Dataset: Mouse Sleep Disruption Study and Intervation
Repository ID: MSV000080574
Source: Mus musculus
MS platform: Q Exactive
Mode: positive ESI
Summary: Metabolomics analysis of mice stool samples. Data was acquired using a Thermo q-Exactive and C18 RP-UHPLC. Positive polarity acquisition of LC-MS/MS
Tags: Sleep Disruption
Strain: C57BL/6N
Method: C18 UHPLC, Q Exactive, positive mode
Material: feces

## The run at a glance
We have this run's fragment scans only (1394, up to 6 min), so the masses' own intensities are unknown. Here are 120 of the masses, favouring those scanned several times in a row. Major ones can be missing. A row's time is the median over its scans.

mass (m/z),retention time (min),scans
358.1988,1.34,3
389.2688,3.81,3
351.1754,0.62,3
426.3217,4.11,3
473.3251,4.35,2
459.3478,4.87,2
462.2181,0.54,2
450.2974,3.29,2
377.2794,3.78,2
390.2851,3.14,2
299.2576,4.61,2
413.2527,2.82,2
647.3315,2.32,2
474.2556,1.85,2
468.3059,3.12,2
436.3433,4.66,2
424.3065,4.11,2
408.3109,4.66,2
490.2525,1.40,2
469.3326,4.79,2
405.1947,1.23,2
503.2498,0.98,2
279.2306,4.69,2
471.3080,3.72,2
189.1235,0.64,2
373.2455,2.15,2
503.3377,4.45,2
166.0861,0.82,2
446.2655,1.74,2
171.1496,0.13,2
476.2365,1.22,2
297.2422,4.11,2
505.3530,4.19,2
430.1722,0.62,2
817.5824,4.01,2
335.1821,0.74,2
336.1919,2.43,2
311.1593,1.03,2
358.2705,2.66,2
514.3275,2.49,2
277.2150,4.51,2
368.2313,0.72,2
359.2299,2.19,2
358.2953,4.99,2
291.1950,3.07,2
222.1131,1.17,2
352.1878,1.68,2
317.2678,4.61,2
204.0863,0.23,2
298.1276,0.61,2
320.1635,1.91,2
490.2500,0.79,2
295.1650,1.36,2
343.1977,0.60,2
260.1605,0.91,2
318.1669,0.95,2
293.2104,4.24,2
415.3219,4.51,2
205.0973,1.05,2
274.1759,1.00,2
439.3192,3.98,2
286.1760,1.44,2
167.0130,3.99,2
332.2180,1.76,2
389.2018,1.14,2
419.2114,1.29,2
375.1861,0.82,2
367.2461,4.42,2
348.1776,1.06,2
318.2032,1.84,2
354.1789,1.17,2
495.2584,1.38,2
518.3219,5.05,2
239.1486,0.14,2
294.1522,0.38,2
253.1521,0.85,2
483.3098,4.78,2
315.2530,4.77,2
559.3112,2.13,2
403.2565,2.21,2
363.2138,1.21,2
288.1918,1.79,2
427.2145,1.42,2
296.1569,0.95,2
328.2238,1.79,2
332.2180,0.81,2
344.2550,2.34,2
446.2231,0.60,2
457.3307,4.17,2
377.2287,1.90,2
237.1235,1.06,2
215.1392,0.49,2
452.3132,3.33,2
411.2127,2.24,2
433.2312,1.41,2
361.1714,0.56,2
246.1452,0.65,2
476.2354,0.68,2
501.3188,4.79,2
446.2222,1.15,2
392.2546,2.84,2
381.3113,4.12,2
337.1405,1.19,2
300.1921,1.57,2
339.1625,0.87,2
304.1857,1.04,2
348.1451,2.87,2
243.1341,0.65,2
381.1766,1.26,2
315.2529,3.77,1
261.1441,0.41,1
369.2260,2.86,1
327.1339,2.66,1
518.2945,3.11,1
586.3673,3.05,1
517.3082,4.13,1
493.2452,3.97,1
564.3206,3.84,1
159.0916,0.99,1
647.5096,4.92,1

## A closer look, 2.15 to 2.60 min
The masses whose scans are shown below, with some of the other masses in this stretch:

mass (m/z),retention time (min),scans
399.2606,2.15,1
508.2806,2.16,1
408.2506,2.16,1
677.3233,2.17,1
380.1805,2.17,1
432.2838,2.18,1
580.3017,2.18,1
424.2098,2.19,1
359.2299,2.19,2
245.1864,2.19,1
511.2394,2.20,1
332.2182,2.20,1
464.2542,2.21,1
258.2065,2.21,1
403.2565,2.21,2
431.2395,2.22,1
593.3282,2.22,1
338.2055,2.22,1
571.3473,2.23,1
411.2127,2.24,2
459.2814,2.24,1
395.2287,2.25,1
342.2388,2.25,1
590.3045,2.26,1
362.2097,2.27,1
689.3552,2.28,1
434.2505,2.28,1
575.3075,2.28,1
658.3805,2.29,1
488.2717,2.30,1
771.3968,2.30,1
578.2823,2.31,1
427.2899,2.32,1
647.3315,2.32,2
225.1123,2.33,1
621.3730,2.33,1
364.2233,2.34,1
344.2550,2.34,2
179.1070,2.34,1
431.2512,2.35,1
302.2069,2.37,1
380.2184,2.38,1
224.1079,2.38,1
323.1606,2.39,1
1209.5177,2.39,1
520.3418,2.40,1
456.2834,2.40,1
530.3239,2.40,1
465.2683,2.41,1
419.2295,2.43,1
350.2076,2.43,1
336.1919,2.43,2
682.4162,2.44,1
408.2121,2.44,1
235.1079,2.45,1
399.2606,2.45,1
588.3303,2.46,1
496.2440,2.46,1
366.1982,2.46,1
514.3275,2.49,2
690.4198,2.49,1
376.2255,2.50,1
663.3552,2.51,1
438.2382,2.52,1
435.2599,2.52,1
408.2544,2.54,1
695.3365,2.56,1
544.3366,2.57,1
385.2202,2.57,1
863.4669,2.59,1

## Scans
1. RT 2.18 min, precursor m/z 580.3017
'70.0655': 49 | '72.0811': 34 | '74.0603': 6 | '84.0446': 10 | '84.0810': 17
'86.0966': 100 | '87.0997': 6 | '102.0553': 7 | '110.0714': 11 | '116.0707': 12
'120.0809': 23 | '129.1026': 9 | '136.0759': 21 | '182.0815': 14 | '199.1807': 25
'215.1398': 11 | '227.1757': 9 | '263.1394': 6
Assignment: Fragments with one fitting formula: 136.0759 C8H10NO+, 116.0707 C5H10NO2+, 110.0714 C5H8N3+, 102.0553 C4H8NO2+, 86.0966 C5H12N+, 84.0810 C5H10N+, 84.0446 C4H6NO+, 74.0603 C3H8NO+, 72.0811 C4H10N+, 70.0655 C4H8N+. Commonly read as 136.0759 (tyrosine immonium), 86.0966 (leucine or isoleucine immonium), 84.0810 (lysine or pipecolate immonium), though other structures fit.

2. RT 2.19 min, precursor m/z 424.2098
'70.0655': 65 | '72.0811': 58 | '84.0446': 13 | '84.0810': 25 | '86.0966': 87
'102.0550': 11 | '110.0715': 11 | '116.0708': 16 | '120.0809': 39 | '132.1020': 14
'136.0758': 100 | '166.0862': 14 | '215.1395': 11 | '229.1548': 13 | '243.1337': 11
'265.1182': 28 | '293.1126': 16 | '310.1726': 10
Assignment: Tentatively Tyr-Ile-Glu, CCC(C)C(NC(=O)C(N)Cc1ccc(O)cc1)C(=O)NC(CCC(=O)O)C(=O)O or a related isomer (C20H29N3O7, [M+H]+). Estimated probability 0.51.
Annotated peaks: 70.0655: C4H8N+; 72.0811: C4H10N+; 84.0446: C4H6NO+; 84.0810: C5H10N+; 86.0966: C5H12N+; 102.0550: C4H8NO2+; 110.0715: C5H8N3+; 116.0708: C5H10NO2+; 132.1020: C6H14NO2+; 136.0758: C8H10NO+; 166.0862: C9H12NO2+; 215.1395: C10H19N2O3+; 229.1548: C11H21N2O3+; 243.1337: C11H19N2O4+; 265.1182: C13H17N2O4+; 293.1126: C14H17N2O5+

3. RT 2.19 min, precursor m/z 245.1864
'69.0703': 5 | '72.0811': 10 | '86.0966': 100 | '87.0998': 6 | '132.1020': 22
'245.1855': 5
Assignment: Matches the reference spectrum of H-Leu-Ile-OH. Formula C12H24N2O3, ion [M+H]+, structure CCC(C)C(NC(=O)C(N)CC(C)C)C(=O)O. No standard was run, so an isomer is possible. Belongs to Organic acids and derivatives / Carboxylic acids and derivatives.
Annotated peaks: 69.0703: C5H9+; 72.0811: C4H10N+; 86.0966: C5H12N+; 132.1020: C6H14NO2+; 245.1855: C12H25N2O3+ precursor

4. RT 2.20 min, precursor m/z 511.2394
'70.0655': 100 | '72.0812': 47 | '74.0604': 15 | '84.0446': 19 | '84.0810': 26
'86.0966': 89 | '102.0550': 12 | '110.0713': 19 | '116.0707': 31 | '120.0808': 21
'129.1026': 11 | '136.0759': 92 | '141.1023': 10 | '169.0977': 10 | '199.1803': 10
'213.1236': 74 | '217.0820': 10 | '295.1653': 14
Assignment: Fragments with one fitting formula: 136.0759 C8H10NO+, 116.0707 C5H10NO2+, 110.0713 C5H8N3+, 102.0550 C4H8NO2+, 86.0966 C5H12N+, 84.0810 C5H10N+, 84.0446 C4H6NO+, 74.0604 C3H8NO+, 72.0812 C4H10N+, 70.0655 C4H8N+. Commonly read as 136.0759 (tyrosine immonium), 110.0713 (histidine immonium), 86.0966 (leucine or isoleucine immonium), though other structures fit. Ranked ion formulas (unconfirmed): C23H35N4O9+, score 0.10.

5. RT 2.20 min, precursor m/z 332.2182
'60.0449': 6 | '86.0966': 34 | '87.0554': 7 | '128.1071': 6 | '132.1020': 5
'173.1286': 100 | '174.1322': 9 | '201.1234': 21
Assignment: Ion C15H30N3O5+, likely [M+H]+ of C15H29N3O5; structure open. Estimated probability 1.00. Likely class: Carboxylic acids and derivatives.
Chance of each structure for C15H29N3O5 [M+H]+: Ser-Ile-Ile, CCC(C)C(NC(=O)C(NC(=O)C(N)CO)C(C)CC)C(=O)O, p=16%; Ser-Ile-Leu, CCC(C)C(NC(=O)C(N)CO)C(=O)NC(CC(C)C)C(=O)O, p=10%; Ser-Leu-Leu, CC(C)CC(NC(=O)C(CC(C)C)NC(=O)C(N)CO)C(=O)O, p=4%; Ser-Leu-Ile, CCC(C)C(NC(=O)C(CC(C)C)NC(=O)C(N)CO)C(=O)O, p=4%; none of these, p=66%
Annotated peaks: 60.0449: C2H6NO+; 86.0966: C5H12N+; 87.0554: C3H7N2O+; 128.1071: C7H14NO+; 132.1020: C6H14NO2+; 173.1286: C8H17N2O2+; 201.1234: C9H17N2O3+

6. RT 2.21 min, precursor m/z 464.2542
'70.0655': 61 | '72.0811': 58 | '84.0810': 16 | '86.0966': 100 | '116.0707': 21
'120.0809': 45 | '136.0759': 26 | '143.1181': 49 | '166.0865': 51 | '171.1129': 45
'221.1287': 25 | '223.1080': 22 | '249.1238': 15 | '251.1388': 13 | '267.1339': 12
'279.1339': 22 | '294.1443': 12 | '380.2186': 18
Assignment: Best ion formula, uncertain: C25H35N3NaO4+. This ion alone may not settle the call. Estimated probability 0.62.
Annotated peaks: 70.0655: C4H8N+; 72.0811: C4H10N+; 84.0810: C5H10N+; 86.0966: C5H12N+; 116.0707: C5H10NO2+; 136.0759: C8H10NO+; 143.1181: C7H15N2O+; 166.0865: C9H12NO2+; 171.1129: C8H15N2O2+; 221.1287: C12H17N2O2+; 223.1080: C11H15N2O3+; 249.1238: C13H17N2O3+; 251.1388: C13H19N2O3+; 267.1339: C13H19N2O4+; 279.1339: C14H19N2O4+; 380.2186: C22H31NNaO3+ (loss of C3H4N2O)

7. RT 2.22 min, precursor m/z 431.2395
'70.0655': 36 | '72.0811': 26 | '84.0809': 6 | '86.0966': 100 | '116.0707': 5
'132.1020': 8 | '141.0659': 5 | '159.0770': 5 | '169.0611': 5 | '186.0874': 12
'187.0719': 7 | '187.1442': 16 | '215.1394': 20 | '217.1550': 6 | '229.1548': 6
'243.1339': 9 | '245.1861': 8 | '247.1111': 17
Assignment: Fragments with one fitting formula: 169.0611 C7H9N2O3+, 141.0659 C6H9N2O2+, 116.0707 C5H10NO2+, 86.0966 C5H12N+, 84.0809 C5H10N+, 72.0811 C4H10N+, 70.0655 C4H8N+. Commonly read as 86.0966 (leucine or isoleucine immonium), 70.0655 (proline immonium), though other structures fit. Ranked ion formulas (unconfirmed): C20H35N2O8+, score 0.29.

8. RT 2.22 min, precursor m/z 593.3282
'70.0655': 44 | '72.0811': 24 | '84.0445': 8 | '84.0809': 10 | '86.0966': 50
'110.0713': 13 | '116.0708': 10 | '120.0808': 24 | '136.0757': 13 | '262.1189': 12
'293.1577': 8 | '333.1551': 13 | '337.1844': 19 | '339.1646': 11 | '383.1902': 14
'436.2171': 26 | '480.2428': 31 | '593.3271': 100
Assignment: Ion C26H46N6NaO8+, likely [M+Na]+ of C26H46N6O8; structure open. This ion alone may not settle the call. Estimated probability 0.72.
Annotated peaks: 70.0655: C4H8N+; 72.0811: C4H10N+; 84.0445: C4H6NO+; 84.0809: C5H10N+; 86.0966: C5H12N+; 110.0713: C5H8N3+; 116.0708: C5H10NO2+; 136.0757: C8H10NO+; 262.1189: C13H16N3O3+; 339.1646: C13H24N4NaO5+; 436.2171: C18H31N5NaO6+; 480.2428: C20H35N5NaO7+; 593.3271: C26H46N6NaO8+ precursor

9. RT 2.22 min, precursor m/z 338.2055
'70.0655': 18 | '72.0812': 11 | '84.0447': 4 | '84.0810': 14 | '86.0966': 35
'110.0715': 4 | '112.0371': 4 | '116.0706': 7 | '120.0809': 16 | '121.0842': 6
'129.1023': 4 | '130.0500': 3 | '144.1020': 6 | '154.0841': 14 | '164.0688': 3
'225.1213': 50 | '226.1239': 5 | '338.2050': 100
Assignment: Ion C15H29N3NaO4+, likely [M+Na]+ of C15H29N3O4; structure open. Estimated probability 0.84.
Annotated peaks: 70.0655: C4H8N+; 72.0812: C4H10N+; 84.0447: C4H6NO+; 84.0810: C5H10N+; 86.0966: C5H12N+; 110.0715: C5H8N3+; 112.0371: C3H7NNaO2+; 116.0706: C5H10NO2+; 130.0500: C5H8NO3+; 144.1020: C7H14NO2+; 154.0841: C6H13NNaO2+; 164.0688: C7H11NNaO2+; 225.1213: C9H18N2NaO3+; 338.2050: C15H29N3NaO4+ precursor

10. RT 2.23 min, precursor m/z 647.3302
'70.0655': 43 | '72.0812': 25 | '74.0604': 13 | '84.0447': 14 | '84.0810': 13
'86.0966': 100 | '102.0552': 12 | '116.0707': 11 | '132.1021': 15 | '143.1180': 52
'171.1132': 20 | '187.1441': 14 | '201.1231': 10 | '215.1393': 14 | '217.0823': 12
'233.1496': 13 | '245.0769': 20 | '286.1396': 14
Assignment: Fragments with one fitting formula: 171.1132 C8H15N2O2+, 143.1180 C7H15N2O+, 132.1021 C6H14NO2+, 116.0707 C5H10NO2+, 102.0552 C4H8NO2+, 86.0966 C5H12N+, 84.0810 C5H10N+, 84.0447 C4H6NO+, 74.0604 C3H8NO+, 72.0812 C4H10N+, 70.0655 C4H8N+. Commonly read as 86.0966 (leucine or isoleucine immonium), 70.0655 (proline immonium), though other structures fit.

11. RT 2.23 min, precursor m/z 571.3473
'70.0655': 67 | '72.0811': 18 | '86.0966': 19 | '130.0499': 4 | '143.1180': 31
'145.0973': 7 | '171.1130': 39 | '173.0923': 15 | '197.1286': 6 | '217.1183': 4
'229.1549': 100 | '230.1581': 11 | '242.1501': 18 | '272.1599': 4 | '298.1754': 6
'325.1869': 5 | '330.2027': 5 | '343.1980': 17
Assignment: Appears at about the same time as scan 8, and together they fit one molecule, C26H46N6O8, as [M+Na]+ there and [M+H]+ here. That would make the ion C26H47N6O8+.
Annotated peaks: 70.0655: C4H8N+; 72.0811: C4H10N+; 86.0966: C5H12N+; 130.0499: C5H8NO3+; 143.1180: C7H15N2O+; 145.0973: C6H13N2O2+; 171.1130: C8H15N2O2+; 173.0923: C7H13N2O3+; 197.1286: C10H17N2O2+; 217.1183: C9H17N2O4+; 229.1549: C11H21N2O3+; 242.1501: C11H20N3O3+; 272.1599: C12H22N3O4+; 298.1754: C14H24N3O4+; 330.2027: C15H28N3O5+; 343.1980: C15H27N4O5+

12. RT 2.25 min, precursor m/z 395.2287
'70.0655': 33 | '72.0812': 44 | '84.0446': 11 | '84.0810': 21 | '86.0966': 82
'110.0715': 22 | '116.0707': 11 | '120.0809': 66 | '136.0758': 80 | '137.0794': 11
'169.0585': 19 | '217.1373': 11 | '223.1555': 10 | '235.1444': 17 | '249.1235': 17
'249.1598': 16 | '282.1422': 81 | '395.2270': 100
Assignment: Best ion formula, uncertain: C17H32N4NaO5+. Estimated probability 0.52.
Annotated peaks: 70.0655: C4H8N+; 72.0812: C4H10N+; 84.0446: C4H6NO+; 84.0810: C5H10N+; 86.0966: C5H12N+; 110.0715: C5H8N3+; 116.0707: C5H10NO2+; 136.0758: C8H10NO+; 169.0585: C5H10N2NaO3+; 223.1555: C11H19N4O+; 235.1444: C13H19N2O2+; 249.1598: C14H21N2O2+; 282.1422: C11H21N3NaO4+; 395.2270: C17H32N4NaO5+ precursor

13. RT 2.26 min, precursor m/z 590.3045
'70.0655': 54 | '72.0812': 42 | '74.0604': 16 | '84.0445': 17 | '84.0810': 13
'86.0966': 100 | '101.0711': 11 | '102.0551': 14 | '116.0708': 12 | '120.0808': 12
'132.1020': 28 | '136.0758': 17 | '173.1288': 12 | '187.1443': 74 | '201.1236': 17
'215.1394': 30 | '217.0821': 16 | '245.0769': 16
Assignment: Fragments with one fitting formula: 173.1288 C8H17N2O2+, 116.0708 C5H10NO2+, 102.0551 C4H8NO2+, 101.0711 C4H9N2O+, 86.0966 C5H12N+, 84.0810 C5H10N+, 84.0445 C4H6NO+, 74.0604 C3H8NO+, 72.0812 C4H10N+, 70.0655 C4H8N+. Commonly read as 86.0966 (leucine or isoleucine immonium), 84.0445 (glutamate or glutamine fragment), 70.0655 (proline immonium), though other structures fit.

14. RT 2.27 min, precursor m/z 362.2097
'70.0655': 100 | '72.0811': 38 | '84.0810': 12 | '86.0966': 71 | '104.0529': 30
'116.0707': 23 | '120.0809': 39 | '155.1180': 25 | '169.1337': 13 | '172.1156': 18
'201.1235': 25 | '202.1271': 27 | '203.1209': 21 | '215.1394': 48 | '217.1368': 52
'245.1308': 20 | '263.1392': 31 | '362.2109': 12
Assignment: Ion C19H28N3O4+, likely [M+H]+ of C19H27N3O4; structure open. Estimated probability 0.79.
Chance of each structure for C19H27N3O4 [M+H]+: Pro-Phe-Val, CC(C)C(NC(=O)C(Cc1ccccc1)NC(=O)C1CCCN1)C(=O)O, p=9%; Phe-Pro-Val, CC(C)C(NC(=O)C1CCCN1C(=O)C(N)Cc1ccccc1)C(=O)O, p=3%; none of these, p=88%
Annotated peaks: 70.0655: C4H8N+; 72.0811: C4H10N+; 84.0810: C5H10N+; 86.0966: C5H12N+; 116.0707: C5H10NO2+; 155.1180: C8H15N2O+; 169.1337: C9H17N2O+; 201.1235: C9H17N2O3+; 215.1394: C10H19N2O3+; 263.1392: C14H19N2O3+ (loss of C5H9NO); 362.2109: C19H28N3O4+ precursor

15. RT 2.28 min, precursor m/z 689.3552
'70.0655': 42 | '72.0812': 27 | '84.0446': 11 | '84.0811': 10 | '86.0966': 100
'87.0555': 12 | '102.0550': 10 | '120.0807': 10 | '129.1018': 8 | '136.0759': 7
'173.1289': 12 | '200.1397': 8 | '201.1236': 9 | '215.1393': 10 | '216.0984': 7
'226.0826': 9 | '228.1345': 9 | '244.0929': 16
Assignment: Fragments with one fitting formula: 173.1289 C8H17N2O2+, 136.0759 C8H10NO+, 102.0550 C4H8NO2+, 87.0555 C3H7N2O+, 86.0966 C5H12N+, 84.0811 C5H10N+, 84.0446 C4H6NO+, 72.0812 C4H10N+, 70.0655 C4H8N+. Commonly read as 70.0655 (proline immonium), though other structures fit.

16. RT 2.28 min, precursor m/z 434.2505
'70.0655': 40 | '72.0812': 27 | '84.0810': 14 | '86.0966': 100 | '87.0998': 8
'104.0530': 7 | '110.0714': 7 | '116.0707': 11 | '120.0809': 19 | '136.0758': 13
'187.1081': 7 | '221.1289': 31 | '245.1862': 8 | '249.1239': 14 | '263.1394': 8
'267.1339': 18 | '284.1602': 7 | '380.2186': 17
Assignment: Neutral losses: 3 H2O to 380.2186. Fragments with one fitting formula: 116.0707 C5H10NO2+, 110.0714 C5H8N3+, 86.0966 C5H12N+, 84.0810 C5H10N+, 72.0812 C4H10N+, 70.0655 C4H8N+. Commonly read as 86.0966 (leucine or isoleucine immonium), 70.0655 (proline immonium), though other structures fit.

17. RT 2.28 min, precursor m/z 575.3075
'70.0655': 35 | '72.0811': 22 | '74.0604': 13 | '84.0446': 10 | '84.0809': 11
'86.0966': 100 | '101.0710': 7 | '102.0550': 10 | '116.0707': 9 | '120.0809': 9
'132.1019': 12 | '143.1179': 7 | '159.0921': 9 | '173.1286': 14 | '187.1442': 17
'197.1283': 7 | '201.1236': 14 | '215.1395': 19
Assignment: Fragments with one fitting formula: 159.0921 C10H11N2+, 116.0707 C5H10NO2+, 102.0550 C4H8NO2+, 101.0710 C4H9N2O+, 86.0966 C5H12N+, 84.0809 C5H10N+, 84.0446 C4H6NO+, 74.0604 C3H8NO+, 72.0811 C4H10N+, 70.0655 C4H8N+. Commonly read as 86.0966 (leucine or isoleucine immonium), 70.0655 (proline immonium), though other structures fit.

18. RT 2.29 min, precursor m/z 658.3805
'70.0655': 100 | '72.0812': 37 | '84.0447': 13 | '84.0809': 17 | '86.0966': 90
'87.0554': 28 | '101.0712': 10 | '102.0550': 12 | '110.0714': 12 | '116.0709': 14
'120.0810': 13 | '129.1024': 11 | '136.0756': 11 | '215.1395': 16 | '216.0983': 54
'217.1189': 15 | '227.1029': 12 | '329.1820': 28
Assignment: Fragments with one fitting formula: 116.0709 C5H10NO2+, 110.0714 C5H8N3+, 102.0550 C4H8NO2+, 101.0712 C4H9N2O+, 87.0554 C3H7N2O+, 86.0966 C5H12N+, 84.0809 C5H10N+, 84.0447 C4H6NO+, 72.0812 C4H10N+, 70.0655 C4H8N+. Commonly read as 86.0966 (leucine or isoleucine immonium), 84.0809 (lysine or pipecolate immonium), 70.0655 (proline immonium), though other structures fit.

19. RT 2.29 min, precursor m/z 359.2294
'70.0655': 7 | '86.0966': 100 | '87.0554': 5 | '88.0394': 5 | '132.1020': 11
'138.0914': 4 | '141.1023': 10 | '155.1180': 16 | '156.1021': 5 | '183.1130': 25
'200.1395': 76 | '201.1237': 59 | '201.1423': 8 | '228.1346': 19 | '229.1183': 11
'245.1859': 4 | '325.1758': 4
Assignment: Tentatively Asn-Leu-Ile, CCC(C)C(NC(=O)C(CC(C)C)NC(=O)C(N)CC(N)=O)C(=O)O or a related isomer (C16H30N4O5, [M+H]+). Estimated probability 0.52. Likely class: Polypeptides.
Annotated peaks: 70.0655: C4H8N+; 86.0966: C5H12N+; 87.0554: C3H7N2O+; 88.0394: C3H6NO2+; 132.1020: C6H14NO2+; 138.0914: C8H12NO+; 141.1023: C7H13N2O+; 155.1180: C8H15N2O+; 156.1021: C8H14NO2+; 183.1130: C9H15N2O2+; 200.1395: C9H18N3O2+; 201.1237: C9H17N2O3+; 228.1346: C10H18N3O3+; 229.1183: C10H17N2O4+; 245.1859: C12H25N2O3+

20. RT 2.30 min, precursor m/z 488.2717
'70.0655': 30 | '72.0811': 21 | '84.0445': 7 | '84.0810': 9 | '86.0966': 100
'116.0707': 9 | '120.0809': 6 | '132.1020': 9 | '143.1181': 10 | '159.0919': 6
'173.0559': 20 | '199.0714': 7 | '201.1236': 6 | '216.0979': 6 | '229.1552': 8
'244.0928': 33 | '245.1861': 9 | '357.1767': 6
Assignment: Best ion formula, uncertain: C21H38N5O8+. Estimated probability 0.61.
Annotated peaks: 70.0655: C4H8N+; 72.0811: C4H10N+; 84.0445: C4H6NO+; 84.0810: C5H10N+; 86.0966: C5H12N+; 116.0707: C5H10NO2+; 132.1020: C6H14NO2+; 143.1181: C7H15N2O+; 159.0919: C10H11N2+; 173.0559: C6H9N2O4+; 199.0714: C8H11N2O4+; 201.1236: C9H17N2O3+; 216.0979: C8H14N3O4+; 229.1552: C11H21N2O3+; 244.0928: C9H14N3O5+; 245.1861: C12H25N2O3+; 357.1767: C15H25N4O6+

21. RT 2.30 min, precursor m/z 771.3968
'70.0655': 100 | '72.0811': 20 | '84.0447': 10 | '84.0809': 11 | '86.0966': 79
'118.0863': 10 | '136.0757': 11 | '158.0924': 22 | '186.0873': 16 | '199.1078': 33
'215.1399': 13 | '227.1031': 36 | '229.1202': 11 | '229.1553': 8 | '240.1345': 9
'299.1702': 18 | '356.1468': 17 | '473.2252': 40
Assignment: Fragments with one fitting formula: 158.0924 C6H12N3O2+, 118.0863 C5H12NO2+, 86.0966 C5H12N+, 84.0809 C5H10N+, 84.0447 C4H6NO+, 72.0811 C4H10N+, 70.0655 C4H8N+. Commonly read as 86.0966 (leucine or isoleucine immonium), 70.0655 (proline immonium), though other structures fit.

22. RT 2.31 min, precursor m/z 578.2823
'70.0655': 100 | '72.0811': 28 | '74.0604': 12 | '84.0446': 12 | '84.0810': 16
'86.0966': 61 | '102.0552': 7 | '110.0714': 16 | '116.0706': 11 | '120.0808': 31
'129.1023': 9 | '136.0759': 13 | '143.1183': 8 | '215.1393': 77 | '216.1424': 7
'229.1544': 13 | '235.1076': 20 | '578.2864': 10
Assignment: Ion C25H41N5NaO9+, likely [M+Na]+ of C25H41N5O9; structure open. This scan alone may not settle the call. Estimated probability 0.83.
Annotated peaks: 70.0655: C4H8N+; 72.0811: C4H10N+; 74.0604: C3H8NO+; 84.0446: C4H6NO+; 84.0810: C5H10N+; 86.0966: C5H12N+; 102.0552: C4H8NO2+; 110.0714: C5H8N3+; 116.0706: C5H10NO2+; 136.0759: C8H10NO+; 143.1183: C7H15N2O+; 215.1393: C10H19N2O3+; 229.1544: C11H21N2O3+; 235.1076: C12H15N2O3+; 578.2864: C25H41N5NaO9+ precursor

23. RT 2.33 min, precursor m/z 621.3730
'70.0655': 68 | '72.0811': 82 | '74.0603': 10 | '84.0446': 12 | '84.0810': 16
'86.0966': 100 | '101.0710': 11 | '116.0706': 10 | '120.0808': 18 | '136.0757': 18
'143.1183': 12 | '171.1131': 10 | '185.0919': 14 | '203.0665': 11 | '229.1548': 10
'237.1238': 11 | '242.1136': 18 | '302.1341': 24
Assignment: Fragments with one fitting formula: 171.1131 C8H15N2O2+, 143.1183 C7H15N2O+, 116.0706 C5H10NO2+, 101.0710 C4H9N2O+, 86.0966 C5H12N+, 84.0810 C5H10N+, 84.0446 C4H6NO+, 74.0603 C3H8NO+, 72.0811 C4H10N+, 70.0655 C4H8N+. Commonly read as 86.0966 (leucine or isoleucine immonium), 84.0810 (lysine or pipecolate immonium), 70.0655 (proline immonium), though other structures fit.

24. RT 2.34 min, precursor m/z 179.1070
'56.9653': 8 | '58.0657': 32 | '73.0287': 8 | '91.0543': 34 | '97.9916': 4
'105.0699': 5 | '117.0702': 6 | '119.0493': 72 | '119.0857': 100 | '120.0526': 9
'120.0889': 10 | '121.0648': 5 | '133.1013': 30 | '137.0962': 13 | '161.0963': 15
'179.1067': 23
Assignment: Composition C11H15O2+; not identified further. Estimated probability 1.00.
Annotated peaks: 73.0287: C3H5O2+; 91.0543: C7H7+ (loss of C4H8O2); 105.0699: C8H9+ (loss of C3H6O2); 117.0702: C9H9+ (loss of C2H6O2); 119.0493: C8H7O+ (loss of C3H8O); 119.0857: C9H11+ (loss of C2H4O2); 121.0648: C8H9O+ (loss of C3H6O); 133.1013: C10H13+ (loss of CH2O2); 137.0962: C9H13O+ (loss of C2H2O); 161.0963: C11H13O+ (loss of H2O); 179.1067: C11H15O2+ precursor

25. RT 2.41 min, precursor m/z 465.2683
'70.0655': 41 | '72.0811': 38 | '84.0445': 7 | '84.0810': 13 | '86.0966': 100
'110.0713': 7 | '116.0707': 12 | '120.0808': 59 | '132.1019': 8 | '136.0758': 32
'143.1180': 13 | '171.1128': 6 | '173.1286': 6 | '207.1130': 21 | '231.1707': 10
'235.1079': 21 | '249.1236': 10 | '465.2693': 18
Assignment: Ion C23H37N4O6+, likely [M+H]+ of C23H36N4O6; structure open. Estimated probability 0.93.
Annotated peaks: 70.0655: C4H8N+; 72.0811: C4H10N+; 84.0445: C4H6NO+; 84.0810: C5H10N+; 86.0966: C5H12N+; 110.0713: C5H8N3+; 116.0707: C5H10NO2+; 132.1019: C6H14NO2+; 136.0758: C8H10NO+; 143.1180: C7H15N2O+; 171.1128: C8H15N2O2+; 173.1286: C8H17N2O2+; 207.1130: C11H15N2O2+; 231.1707: C11H23N2O3+; 235.1079: C12H15N2O3+; 249.1236: C13H17N2O3+; 465.2693: C23H37N4O6+ precursor

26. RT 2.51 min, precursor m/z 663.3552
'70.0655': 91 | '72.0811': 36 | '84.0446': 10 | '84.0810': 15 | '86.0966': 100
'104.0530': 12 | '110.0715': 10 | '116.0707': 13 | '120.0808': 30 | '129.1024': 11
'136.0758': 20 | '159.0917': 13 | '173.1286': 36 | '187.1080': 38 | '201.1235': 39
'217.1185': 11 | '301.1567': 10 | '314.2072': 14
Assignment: Fragments with one fitting formula: 159.0917 C10H11N2+, 116.0707 C5H10NO2+, 86.0966 C5H12N+, 84.0810 C5H10N+, 84.0446 C4H6NO+, 72.0811 C4H10N+, 70.0655 C4H8N+. Commonly read as 86.0966 (leucine or isoleucine immonium), 70.0655 (proline immonium), though other structures fit.

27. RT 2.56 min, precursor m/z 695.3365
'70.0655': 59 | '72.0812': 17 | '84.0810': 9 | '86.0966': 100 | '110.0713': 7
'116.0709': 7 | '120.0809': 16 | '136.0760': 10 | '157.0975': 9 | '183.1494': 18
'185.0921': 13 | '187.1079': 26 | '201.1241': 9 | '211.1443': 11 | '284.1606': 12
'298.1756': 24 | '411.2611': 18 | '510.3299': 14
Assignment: Fragments with one fitting formula: 157.0975 C7H13N2O2+, 136.0760 C8H10NO+, 116.0709 C5H10NO2+, 110.0713 C5H8N3+, 86.0966 C5H12N+, 84.0810 C5H10N+, 72.0812 C4H10N+, 70.0655 C4H8N+. Commonly read as 86.0966 (leucine or isoleucine immonium), 70.0655 (proline immonium), though other structures fit.

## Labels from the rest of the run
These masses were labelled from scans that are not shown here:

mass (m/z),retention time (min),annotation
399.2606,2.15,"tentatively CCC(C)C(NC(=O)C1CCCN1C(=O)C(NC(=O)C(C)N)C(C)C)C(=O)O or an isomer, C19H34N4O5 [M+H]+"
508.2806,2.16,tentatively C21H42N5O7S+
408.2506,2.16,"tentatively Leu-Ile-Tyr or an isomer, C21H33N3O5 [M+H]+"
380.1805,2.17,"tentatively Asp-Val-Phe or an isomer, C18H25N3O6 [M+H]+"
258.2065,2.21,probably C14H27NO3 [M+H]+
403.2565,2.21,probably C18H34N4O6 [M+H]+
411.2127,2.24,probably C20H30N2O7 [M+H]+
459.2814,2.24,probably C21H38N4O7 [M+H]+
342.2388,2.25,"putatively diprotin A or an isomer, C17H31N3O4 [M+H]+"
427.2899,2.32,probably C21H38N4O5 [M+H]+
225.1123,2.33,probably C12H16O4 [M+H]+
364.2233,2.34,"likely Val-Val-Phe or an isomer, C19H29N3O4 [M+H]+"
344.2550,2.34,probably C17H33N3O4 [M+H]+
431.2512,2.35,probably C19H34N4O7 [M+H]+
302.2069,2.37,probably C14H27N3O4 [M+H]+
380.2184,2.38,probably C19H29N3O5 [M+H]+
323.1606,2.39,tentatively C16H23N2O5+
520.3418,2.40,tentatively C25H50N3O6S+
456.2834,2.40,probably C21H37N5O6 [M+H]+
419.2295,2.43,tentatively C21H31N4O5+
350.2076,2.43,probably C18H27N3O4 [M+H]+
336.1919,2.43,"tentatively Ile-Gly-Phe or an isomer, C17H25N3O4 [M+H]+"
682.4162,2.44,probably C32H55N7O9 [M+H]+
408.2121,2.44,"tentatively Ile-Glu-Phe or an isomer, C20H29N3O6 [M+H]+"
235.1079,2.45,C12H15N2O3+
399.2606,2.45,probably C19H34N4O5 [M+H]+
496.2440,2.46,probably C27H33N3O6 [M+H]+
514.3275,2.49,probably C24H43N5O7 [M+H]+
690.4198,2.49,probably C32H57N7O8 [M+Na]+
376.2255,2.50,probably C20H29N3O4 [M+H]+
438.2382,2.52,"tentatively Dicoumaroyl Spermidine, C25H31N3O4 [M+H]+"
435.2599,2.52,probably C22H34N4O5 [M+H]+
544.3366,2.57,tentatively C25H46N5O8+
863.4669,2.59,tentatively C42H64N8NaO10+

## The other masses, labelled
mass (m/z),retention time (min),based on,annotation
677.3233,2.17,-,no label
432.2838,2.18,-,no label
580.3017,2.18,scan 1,no label
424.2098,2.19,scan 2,"tentatively Tyr-Ile-Glu or an isomer, C20H29N3O7 [M+H]+"
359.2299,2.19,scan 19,"tentatively Asn-Leu-Ile or an isomer, C16H30N4O5 [M+H]+"
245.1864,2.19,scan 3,"putatively H-Leu-Ile-OH or an isomer, C12H24N2O3 [M+H]+"
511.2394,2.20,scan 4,no label
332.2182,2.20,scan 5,probably C15H29N3O5 [M+H]+
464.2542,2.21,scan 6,tentatively C25H35N3NaO4+
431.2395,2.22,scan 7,no label
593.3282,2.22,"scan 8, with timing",probably [M+Na]+ of the molecule that gives 571.3473 (C26H46N6O8)
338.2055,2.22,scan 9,probably C15H29N3O4 [M+Na]+
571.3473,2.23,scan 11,probably C26H46N6O8 [M+H]+
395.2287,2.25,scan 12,tentatively C17H32N4NaO5+
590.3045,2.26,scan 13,no label
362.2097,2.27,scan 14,probably C19H27N3O4 [M+H]+
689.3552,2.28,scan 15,no label
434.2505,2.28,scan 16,no label
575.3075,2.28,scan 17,no label
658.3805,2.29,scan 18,no label
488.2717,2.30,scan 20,tentatively C21H38N5O8+
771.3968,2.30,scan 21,no label
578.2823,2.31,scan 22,probably C25H41N5O9 [M+Na]+
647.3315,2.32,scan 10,no label
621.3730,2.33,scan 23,no label
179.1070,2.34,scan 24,C11H15O2+
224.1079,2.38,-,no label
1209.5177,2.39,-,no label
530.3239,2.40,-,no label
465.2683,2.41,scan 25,probably C23H36N4O6 [M+H]+
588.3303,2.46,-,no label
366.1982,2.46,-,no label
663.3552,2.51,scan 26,no label
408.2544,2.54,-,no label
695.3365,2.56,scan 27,no label
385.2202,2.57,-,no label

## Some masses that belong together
- At 2.23 min, 2 masses probably come from one molecule, C26H46N6O8: 571.3473 [M+H]+ and 593.3282 [M+Na]+.